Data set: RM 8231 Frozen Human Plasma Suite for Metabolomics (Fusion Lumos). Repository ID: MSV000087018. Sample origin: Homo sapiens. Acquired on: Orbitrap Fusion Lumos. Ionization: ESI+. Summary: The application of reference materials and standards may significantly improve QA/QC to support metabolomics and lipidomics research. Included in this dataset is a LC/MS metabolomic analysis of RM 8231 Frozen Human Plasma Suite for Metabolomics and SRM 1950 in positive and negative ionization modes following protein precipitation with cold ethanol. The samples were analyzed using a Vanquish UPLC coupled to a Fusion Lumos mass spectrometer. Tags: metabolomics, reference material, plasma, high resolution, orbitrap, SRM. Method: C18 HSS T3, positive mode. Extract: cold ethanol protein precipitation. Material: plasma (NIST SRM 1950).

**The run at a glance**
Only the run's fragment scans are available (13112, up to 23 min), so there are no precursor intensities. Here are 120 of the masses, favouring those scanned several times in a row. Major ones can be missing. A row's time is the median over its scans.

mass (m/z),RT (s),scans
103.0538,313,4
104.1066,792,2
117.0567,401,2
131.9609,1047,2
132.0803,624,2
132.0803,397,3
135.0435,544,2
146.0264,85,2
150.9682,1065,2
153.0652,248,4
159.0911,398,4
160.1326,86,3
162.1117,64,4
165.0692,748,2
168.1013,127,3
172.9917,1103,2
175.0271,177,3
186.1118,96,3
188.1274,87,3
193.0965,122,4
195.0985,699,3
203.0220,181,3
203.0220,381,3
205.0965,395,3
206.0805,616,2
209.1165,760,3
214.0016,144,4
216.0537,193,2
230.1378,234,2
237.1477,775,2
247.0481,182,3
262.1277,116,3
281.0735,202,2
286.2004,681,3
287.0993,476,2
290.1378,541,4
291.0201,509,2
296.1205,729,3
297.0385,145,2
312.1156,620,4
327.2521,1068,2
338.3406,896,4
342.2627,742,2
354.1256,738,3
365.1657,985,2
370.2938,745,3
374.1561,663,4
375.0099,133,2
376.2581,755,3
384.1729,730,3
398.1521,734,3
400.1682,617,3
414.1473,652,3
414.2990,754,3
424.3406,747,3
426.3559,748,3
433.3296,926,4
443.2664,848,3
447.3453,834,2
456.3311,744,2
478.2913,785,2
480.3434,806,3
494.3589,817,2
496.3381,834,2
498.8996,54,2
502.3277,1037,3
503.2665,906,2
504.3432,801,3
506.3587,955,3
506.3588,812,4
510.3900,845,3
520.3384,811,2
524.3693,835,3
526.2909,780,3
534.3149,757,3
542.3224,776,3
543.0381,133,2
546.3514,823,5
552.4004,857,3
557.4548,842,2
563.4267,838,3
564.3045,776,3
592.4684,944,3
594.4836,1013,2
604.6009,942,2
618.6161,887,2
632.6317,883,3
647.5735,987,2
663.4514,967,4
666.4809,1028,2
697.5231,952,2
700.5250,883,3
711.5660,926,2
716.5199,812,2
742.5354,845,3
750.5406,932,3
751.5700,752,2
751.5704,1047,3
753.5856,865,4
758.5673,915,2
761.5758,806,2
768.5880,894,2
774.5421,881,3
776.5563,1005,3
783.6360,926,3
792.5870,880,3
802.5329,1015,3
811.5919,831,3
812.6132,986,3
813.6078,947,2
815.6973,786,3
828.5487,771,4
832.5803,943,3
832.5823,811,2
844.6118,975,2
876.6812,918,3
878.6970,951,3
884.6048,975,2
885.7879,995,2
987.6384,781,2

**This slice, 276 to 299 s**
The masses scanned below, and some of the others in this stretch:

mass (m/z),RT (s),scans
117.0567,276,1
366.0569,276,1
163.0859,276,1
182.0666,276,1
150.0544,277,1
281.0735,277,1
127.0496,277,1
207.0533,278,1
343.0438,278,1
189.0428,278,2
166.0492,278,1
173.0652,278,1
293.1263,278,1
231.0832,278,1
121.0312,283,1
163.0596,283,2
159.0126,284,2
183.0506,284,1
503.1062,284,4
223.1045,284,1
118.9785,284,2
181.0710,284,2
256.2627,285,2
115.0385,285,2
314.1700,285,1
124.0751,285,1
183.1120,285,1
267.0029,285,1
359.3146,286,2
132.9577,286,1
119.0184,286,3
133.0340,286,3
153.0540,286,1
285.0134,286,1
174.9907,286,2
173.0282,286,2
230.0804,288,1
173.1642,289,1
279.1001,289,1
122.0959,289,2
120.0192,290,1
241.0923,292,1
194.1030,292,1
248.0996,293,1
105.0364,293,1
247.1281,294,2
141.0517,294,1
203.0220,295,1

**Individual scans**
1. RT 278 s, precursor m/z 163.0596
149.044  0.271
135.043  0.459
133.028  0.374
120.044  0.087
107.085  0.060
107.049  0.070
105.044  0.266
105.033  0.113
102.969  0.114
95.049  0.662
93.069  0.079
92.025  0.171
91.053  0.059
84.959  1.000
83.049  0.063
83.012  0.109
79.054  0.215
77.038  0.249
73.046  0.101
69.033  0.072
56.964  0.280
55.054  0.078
Best ion formula, uncertain: C6H11O5+. Some main peaks are unassigned, so the spectrum may be mixed.

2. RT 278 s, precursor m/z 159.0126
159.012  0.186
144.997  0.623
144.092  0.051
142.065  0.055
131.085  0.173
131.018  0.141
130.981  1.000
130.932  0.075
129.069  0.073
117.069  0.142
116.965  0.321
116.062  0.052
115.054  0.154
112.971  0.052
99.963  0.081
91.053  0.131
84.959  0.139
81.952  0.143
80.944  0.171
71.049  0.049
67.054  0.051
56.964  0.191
Precursor loses CO to 131.018, C2H4 to 130.981, C3H6 to 116.965. Fragments with one fitting formula: 67.054 C5H7+.

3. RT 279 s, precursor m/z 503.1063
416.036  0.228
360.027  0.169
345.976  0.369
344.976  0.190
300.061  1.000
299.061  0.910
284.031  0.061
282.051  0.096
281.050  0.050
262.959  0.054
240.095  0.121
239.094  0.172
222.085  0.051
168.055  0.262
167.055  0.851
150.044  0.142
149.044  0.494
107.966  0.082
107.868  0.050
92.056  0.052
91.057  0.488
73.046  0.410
Likely siloxane background ion.

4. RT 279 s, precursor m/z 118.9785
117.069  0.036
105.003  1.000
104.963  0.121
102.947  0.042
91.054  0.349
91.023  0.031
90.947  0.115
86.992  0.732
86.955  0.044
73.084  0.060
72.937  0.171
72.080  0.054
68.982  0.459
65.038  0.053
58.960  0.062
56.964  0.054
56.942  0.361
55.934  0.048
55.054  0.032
Likely iron adduct ion: FeC2H7O2+.

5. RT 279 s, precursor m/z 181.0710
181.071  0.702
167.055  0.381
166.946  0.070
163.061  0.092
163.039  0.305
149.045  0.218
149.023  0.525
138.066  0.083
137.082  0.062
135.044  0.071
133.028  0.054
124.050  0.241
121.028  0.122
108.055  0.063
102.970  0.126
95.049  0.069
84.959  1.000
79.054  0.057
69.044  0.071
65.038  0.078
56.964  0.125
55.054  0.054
Likely formula C7H8N4O2 ([M+H]+, ion C7H9N4O2+).

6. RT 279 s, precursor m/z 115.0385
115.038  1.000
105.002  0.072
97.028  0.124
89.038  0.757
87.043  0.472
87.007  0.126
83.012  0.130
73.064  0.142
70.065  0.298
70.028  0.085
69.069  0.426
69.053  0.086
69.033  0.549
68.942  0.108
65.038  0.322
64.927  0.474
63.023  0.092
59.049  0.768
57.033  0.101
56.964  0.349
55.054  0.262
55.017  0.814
Precursor loses CO to 87.043, CH4O to 83.012, CH2O2 to 69.033, C2H4O2 to 55.017. Fragments with one fitting formula: 97.028 C5H5O2+, 87.043 C4H7O2+, 87.007 C3H3O3+, 83.012 C4H3O2+, 70.028 C3H4NO+, 69.033 C4H5O+, 65.038 C5H5+, 63.023 C5H3+, 59.049 C3H7O+, 57.033 C3H5O+, 55.054 C4H7+, 55.017 C3H3O+.

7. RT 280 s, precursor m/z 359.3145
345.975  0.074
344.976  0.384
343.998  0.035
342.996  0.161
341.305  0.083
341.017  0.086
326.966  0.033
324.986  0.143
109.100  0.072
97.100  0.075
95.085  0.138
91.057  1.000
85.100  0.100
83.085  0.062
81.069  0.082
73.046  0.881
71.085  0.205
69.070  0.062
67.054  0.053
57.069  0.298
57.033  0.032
Ion formula C21H43O4+; adduct and structure open. Some main peaks are unassigned, so the spectrum may be mixed.

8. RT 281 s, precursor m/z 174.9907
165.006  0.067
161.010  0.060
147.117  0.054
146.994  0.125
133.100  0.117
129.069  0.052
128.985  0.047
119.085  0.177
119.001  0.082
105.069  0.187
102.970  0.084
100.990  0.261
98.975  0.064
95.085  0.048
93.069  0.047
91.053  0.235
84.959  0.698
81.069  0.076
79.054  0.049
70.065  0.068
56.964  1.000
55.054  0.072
Precursor loses CO to 146.994, C2H2O3 to 100.990.

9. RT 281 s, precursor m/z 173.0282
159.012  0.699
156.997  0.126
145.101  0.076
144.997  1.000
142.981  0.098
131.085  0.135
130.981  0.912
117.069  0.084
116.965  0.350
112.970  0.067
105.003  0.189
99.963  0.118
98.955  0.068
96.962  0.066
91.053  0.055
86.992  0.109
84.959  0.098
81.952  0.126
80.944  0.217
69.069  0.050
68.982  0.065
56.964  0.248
Likely inorganic or metal-containing ion. A better scan would help confirm this.

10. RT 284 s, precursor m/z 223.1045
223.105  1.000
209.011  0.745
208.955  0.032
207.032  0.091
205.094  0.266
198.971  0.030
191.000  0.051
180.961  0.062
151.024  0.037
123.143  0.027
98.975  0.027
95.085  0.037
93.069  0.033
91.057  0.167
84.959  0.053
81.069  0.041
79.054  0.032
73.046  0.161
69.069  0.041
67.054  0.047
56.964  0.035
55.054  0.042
Precursor loses H2O to 205.094. Fragments with one fitting formula: 81.069 C6H9+, 69.069 C5H9+, 67.054 C5H7+, 55.054 C4H7+.

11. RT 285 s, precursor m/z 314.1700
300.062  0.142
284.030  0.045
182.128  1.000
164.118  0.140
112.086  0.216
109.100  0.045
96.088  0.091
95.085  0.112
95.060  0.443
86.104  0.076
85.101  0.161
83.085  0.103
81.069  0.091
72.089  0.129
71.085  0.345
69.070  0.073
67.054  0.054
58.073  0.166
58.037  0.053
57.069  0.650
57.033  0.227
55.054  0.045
Precursor loses C5H8O4 to 182.128. Tentative formulas, best first: C14H24N3O5+ 0.57. The first would be C14H23N3O5 as [M+H]+. Under C14H24N3O5+: fragments: 182.128 C9H16N3O+, 164.118 C9H14N3+, 112.086 C5H10N3+, 109.100 C8H13+, 95.085 C7H11+, 95.060 C5H7N2+, 85.101 C6H13+, 83.085 C6H11+, 81.069 C6H9+, 71.085 C5H11+, 69.070 C5H9+, 67.054 C5H7+, 57.069 C4H9+, 57.033 C3H5O+, 55.054 C4H7+.

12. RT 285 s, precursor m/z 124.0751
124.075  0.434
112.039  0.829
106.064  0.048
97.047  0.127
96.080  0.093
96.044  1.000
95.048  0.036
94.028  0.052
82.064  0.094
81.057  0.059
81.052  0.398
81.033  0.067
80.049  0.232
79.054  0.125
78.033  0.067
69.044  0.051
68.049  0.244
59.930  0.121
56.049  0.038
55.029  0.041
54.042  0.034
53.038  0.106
Likely formula C7H9NO ([M+H]+, ion C7H10NO+).
Peak assignments:
- 53.038 = C4H5+
- 68.049 = C4H6N+
- 78.033 = C5H4N+
- 79.054 = C6H7+
- 80.049 = C5H6N+
- 81.033 = C5H5O+
- 82.064 = C5H8N+
- 94.028 = C5H4NO+
- 96.044 = C5H6NO+
- 96.080 = C6H10N+
- 106.064 = C7H8N+
- 124.075 = C7H10NO+ (precursor)

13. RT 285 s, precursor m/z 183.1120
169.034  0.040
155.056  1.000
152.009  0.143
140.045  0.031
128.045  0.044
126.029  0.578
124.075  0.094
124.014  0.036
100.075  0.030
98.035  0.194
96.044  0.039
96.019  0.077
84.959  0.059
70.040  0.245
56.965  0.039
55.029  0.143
Best ion formula, uncertain: C9H15N2O2+. This ion alone may not settle the call. Some main peaks are unassigned, so the spectrum may be mixed.

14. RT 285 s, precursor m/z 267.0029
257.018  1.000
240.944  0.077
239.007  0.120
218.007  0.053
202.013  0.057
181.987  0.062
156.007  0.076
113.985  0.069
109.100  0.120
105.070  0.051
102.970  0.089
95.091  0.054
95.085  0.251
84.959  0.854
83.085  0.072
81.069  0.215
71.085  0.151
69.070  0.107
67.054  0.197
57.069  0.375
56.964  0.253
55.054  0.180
Precursor loses CO to 239.007. Fragments with one fitting formula: 57.069 C4H9+, 55.054 C4H7+.

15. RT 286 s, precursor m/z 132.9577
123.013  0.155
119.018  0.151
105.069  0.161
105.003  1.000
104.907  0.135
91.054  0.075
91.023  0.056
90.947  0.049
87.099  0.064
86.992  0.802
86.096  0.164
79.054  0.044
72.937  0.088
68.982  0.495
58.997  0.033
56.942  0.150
No confident match or formula.

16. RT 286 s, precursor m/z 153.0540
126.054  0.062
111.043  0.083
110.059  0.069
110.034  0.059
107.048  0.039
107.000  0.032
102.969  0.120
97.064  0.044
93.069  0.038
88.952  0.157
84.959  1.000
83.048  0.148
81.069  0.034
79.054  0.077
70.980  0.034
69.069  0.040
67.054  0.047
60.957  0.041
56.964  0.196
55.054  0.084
Best ion formula, uncertain: C8H9O3+. Some main peaks are unassigned, so the spectrum may be mixed.

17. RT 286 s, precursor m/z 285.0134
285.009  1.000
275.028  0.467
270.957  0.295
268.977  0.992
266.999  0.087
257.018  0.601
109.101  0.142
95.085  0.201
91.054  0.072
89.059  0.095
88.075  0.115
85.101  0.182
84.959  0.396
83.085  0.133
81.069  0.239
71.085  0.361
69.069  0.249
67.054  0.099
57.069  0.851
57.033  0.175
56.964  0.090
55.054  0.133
Precursor loses CO to 257.018. Fragments with one fitting formula: 91.054 C7H7+, 83.085 C6H11+, 81.069 C6H9+, 71.085 C5H11+, 69.069 C5H9+, 67.054 C5H7+, 57.069 C4H9+, 57.033 C3H5O+, 55.054 C4H7+.

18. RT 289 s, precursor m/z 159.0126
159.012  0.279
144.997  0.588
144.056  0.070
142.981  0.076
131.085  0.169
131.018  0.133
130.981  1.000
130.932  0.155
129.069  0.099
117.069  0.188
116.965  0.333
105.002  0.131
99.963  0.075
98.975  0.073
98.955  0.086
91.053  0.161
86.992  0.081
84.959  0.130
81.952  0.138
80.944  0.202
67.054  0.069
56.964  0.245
Precursor loses CO to 131.018, C2H4 to 130.981, C3H6 to 116.965. Fragments with one fitting formula: 67.054 C5H7+.

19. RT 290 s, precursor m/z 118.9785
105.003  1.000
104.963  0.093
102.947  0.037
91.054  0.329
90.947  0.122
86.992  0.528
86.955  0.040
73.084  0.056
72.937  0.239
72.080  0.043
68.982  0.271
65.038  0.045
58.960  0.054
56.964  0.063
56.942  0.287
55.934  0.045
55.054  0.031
Likely iron adduct ion: FeC2H7O2+.

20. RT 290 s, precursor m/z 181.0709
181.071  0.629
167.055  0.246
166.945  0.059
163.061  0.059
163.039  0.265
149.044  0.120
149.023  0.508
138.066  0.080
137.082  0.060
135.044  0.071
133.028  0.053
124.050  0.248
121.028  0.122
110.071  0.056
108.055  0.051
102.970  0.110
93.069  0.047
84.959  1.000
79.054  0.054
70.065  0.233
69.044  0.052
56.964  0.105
Best ion formula, uncertain: C7H9N4O2+. A better scan would help confirm this.

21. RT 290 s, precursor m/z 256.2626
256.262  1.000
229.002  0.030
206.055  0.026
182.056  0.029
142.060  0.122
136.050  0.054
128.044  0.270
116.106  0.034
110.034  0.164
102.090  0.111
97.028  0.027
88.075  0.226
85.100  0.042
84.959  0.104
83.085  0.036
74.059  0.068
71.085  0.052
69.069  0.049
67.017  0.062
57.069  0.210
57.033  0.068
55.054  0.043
Ion formula C16H34NO+; adduct and structure open.
Peak assignments:
- 55.054 = C4H7+
- 57.033 = C3H5O+
- 57.069 = C4H9+
- 69.069 = C5H9+
- 71.085 = C5H11+
- 74.059 = C3H8NO+
- 83.085 = C6H11+
- 85.100 = C6H13+
- 88.075 = C4H10NO+
- 102.090 = C5H12NO+
- 116.106 = C6H14NO+
- 256.262 = C16H34NO+ (precursor)

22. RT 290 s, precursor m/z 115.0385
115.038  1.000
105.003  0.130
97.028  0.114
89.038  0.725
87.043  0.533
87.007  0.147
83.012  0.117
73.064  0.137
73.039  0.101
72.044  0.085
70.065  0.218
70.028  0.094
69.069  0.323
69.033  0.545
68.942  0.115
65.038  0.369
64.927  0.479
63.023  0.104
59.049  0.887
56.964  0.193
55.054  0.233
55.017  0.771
Precursor loses CO to 87.043, C2H4 to 87.007, CH2O2 to 69.033, C2H4O2 to 55.017. Fragments with one fitting formula: 97.028 C5H5O2+, 87.043 C4H7O2+, 87.007 C3H3O3+, 83.012 C4H3O2+, 73.039 C2H5N2O+, 70.028 C3H4NO+, 69.033 C4H5O+, 65.038 C5H5+, 63.023 C5H3+, 59.049 C3H7O+, 55.054 C4H7+, 55.017 C3H3O+.

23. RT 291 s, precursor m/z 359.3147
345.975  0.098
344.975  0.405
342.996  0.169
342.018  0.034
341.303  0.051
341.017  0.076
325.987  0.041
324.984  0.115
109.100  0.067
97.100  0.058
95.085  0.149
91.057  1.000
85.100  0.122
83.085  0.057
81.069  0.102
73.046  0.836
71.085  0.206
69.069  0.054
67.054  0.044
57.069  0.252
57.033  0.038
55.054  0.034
Ion formula C21H43O4+; adduct and structure open. Some main peaks are unassigned, so the spectrum may be mixed.

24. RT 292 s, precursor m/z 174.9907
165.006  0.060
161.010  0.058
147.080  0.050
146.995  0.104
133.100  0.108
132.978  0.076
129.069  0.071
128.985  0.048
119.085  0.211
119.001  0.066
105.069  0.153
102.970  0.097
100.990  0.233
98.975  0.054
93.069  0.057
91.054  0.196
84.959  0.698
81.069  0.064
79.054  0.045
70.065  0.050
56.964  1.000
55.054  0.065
Precursor loses CO to 146.995, C2H2O3 to 100.990.

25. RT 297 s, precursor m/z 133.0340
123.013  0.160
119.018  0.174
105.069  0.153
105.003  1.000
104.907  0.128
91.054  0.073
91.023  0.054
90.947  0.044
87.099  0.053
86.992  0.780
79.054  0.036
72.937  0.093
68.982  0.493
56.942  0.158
Likely magnesium adduct ion: MgC3H9O4+.

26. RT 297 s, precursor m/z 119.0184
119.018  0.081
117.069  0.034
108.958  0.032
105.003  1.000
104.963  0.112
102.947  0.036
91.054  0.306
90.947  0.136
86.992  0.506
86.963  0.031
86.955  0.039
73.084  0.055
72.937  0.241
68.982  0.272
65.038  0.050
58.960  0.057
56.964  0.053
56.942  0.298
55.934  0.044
Likely magnesium adduct ion: MgC2H7O4+.

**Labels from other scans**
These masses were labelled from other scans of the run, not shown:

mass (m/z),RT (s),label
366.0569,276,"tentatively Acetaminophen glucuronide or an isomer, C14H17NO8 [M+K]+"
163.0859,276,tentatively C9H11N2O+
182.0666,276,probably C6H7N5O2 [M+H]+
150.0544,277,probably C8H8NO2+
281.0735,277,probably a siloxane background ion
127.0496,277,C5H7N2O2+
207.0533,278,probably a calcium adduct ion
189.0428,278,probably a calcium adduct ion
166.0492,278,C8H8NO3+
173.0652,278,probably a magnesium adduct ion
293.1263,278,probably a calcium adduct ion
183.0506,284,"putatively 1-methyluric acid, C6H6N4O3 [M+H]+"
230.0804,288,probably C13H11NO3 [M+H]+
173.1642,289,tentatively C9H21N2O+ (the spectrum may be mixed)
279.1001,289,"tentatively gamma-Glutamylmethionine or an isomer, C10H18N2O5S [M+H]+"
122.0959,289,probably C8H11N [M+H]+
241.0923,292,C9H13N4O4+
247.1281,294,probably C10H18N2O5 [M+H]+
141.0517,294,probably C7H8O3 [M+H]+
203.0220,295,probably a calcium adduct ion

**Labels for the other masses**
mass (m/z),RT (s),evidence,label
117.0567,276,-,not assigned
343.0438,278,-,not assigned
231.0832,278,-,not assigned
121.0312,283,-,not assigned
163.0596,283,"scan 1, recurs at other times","tentatively C6H11O5+ (the spectrum may be mixed) (perhaps background, or a peak's tail)"
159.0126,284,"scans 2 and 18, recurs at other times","not assigned (perhaps background, or a peak's tail)"
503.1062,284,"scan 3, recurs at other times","probably a siloxane background ion (perhaps background, or a peak's tail)"
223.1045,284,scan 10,not assigned
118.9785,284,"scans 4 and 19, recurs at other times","probably an iron adduct ion (perhaps background, or a peak's tail)"
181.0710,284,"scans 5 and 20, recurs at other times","probably C7H8N4O2 [M+H]+ (perhaps background, or a peak's tail)"
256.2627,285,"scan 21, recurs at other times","C16H34NO+ (perhaps background, or a peak's tail)"
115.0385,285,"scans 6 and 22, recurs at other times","not assigned (perhaps background, or a peak's tail)"
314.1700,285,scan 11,not assigned
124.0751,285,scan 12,probably C7H9NO [M+H]+
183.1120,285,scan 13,tentatively C9H15N2O2+ (the spectrum may be mixed)
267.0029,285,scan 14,not assigned
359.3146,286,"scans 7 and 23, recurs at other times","probably C21H43O4+ (the spectrum may be mixed) (perhaps background, or a peak's tail)"
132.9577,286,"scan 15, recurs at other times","not assigned (perhaps background, or a peak's tail)"
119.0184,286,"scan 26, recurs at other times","probably a magnesium adduct ion (perhaps background, or a peak's tail)"
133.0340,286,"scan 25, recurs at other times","probably a magnesium adduct ion (perhaps background, or a peak's tail)"
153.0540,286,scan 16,tentatively C8H9O3+ (the spectrum may be mixed)
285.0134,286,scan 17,not assigned
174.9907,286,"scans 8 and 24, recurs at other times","not assigned (perhaps background, or a peak's tail)"
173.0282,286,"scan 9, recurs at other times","probably an inorganic or metal-containing ion (perhaps background, or a peak's tail)"
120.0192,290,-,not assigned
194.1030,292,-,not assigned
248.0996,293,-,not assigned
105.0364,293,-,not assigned